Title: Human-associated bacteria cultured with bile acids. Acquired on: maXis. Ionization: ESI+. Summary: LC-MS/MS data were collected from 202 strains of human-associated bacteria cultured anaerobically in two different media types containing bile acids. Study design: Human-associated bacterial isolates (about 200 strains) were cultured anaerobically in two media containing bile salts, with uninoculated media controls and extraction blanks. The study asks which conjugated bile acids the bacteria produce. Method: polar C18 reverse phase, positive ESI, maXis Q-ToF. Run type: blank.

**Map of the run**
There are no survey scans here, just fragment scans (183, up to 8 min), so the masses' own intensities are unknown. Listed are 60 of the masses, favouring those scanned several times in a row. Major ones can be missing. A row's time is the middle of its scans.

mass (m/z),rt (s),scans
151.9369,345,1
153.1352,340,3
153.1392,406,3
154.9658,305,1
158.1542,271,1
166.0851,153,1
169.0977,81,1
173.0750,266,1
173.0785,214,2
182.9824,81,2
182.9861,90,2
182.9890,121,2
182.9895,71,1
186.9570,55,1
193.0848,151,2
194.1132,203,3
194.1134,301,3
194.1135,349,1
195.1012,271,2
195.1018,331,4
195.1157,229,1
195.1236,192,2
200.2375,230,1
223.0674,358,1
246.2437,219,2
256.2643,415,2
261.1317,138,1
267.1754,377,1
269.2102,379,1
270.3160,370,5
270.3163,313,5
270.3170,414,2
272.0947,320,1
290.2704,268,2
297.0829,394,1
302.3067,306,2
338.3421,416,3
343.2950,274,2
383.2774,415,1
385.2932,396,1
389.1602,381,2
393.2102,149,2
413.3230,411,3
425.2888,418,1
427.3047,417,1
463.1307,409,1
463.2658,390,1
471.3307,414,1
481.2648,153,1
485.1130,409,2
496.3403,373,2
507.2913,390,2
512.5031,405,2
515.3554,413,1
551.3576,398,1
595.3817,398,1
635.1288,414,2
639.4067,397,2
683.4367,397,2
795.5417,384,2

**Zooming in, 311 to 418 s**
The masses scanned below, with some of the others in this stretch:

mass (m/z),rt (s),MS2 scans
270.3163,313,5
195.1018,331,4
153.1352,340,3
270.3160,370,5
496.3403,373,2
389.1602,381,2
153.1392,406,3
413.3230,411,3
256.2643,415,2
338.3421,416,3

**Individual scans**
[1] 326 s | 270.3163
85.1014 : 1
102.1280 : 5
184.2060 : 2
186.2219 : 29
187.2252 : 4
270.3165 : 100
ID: Ion formula C18H40N+; adduct and structure open. Estimated probability 1.00. Class: Organonitrogen compounds.
Peaks: 85.1014 C6H13+ (C12H27N lost); 102.1280 C6H16N+ (C12H24 lost); 184.2060 C12H26N+ (C6H14 lost); 186.2219 C12H28N+ (C6H12 lost); 270.3165 C18H40N+ (precursor)

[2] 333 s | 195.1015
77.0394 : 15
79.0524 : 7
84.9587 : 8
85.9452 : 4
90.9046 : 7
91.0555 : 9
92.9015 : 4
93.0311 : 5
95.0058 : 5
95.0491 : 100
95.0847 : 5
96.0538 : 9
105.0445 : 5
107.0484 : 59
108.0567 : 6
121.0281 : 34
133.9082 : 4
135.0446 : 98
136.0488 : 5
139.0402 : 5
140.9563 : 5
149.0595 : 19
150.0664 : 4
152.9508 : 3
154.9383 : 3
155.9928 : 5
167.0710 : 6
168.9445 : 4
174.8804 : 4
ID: Likely formula C11H14O3 ([M+H]+, ion C11H15O3+). Estimated probability 0.97.
Candidates for C11H14O3 [M+H]+, with the chance of each: 0.17 Ethyl 4-ethoxybenzoate, CCOC(=O)c1ccc(OCC)cc1; 0.03 1-(4-ethoxyphenyl)-2-methoxyethanone, CCOc1ccc(C(=O)COC)cc1; 0.80 not listed
Peaks: 77.0394 C6H5+ (C5H10O3 lost); 95.0491 C6H7O+ (C5H8O2 lost); 95.0847 C7H11+ (C4H4O3 lost); 107.0484 C7H7O+ (C4H8O2 lost); 121.0281 C7H5O2+ (C4H10O lost); 135.0446 C8H7O2+ (C3H8O lost); 149.0595 C9H9O2+ (C2H6O lost); 167.0710 C9H11O3+ (C2H4 lost)

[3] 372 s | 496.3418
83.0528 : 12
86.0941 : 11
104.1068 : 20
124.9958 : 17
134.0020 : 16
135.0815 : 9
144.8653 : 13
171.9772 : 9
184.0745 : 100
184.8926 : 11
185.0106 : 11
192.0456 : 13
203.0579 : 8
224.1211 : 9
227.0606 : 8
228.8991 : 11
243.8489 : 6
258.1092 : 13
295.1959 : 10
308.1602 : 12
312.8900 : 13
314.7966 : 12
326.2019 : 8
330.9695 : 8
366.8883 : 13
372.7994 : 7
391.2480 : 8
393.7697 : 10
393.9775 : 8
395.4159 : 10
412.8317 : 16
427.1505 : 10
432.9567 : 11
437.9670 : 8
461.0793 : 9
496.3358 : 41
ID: Level 3: LPC 16:0 | C24H50NO7P | [M+H]+. Branching and the place of the chain on the backbone are not determined.
Peaks: 104.1068 C5H14NO+; 258.1092 C8H21NO6P+; 308.1602 C13H27NO5P+ (C11H24O2 lost); 496.3358 C24H51NO7P+ (precursor)

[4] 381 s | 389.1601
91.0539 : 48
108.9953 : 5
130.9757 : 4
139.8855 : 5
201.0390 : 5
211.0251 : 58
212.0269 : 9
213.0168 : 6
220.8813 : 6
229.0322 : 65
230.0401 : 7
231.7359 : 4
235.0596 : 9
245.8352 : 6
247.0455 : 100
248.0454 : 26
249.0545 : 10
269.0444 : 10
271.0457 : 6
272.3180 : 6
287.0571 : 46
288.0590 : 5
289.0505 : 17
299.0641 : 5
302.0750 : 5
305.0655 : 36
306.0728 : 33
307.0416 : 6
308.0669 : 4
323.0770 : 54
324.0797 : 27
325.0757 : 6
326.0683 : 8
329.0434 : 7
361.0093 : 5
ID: Level 4: C20H22F2N4S | [M+H]+.
Peaks: 91.0539 C7H7+; 130.9757 C5HF2S+; 211.0251 C10H7F2NS+•; 213.0168 C13H6FS+ (C7H17FN4 lost); 247.0455 C11H8FN4S+ (C9H15F lost); 248.0454 C14H10F2S+•; 249.0545 C14H11F2S+ (C6H12N4 lost); 271.0457 C13H8FN4S+ (C7H15F lost); 287.0571 C16H11F2NS+•; 305.0655 C14H11F2N4S+ (C6H12 lost); 306.0728 C14H12F2N4S+•

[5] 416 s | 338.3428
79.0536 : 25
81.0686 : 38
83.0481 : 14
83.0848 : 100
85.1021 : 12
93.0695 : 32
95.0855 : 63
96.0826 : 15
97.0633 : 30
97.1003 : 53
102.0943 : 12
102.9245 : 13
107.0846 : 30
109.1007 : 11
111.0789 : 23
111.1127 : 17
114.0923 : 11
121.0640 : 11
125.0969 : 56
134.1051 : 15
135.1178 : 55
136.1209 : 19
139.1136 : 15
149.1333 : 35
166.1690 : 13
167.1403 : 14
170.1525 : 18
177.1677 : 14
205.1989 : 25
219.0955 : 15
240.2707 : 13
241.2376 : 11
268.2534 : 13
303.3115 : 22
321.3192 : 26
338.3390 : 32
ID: Ion formula C22H44NO+; adduct and structure open. Estimated probability 0.95.
Peaks: 79.0536 C6H7+; 83.0481 C5H7O+; 83.0848 C6H11+; 85.1021 C6H13+; 93.0695 C7H9+; 95.0855 C7H11+; 97.1003 C7H13+; 107.0846 C8H11+; 109.1007 C8H13+; 125.0969 C8H13O+; 135.1178 C10H15+; 149.1333 C11H17+; 338.3390 C22H44NO+ (precursor)

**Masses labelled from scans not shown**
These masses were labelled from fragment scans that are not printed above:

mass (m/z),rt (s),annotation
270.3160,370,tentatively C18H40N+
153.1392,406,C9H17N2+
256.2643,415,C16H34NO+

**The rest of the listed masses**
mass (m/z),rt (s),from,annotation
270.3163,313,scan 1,C18H40N+
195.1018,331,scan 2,probably C11H14O3 [M+H]+
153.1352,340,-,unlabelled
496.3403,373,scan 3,"LPC 16:0, C24H50NO7P [M+H]+"
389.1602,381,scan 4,probably C20H22F2N4S [M+H]+
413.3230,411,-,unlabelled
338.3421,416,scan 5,C22H44NO+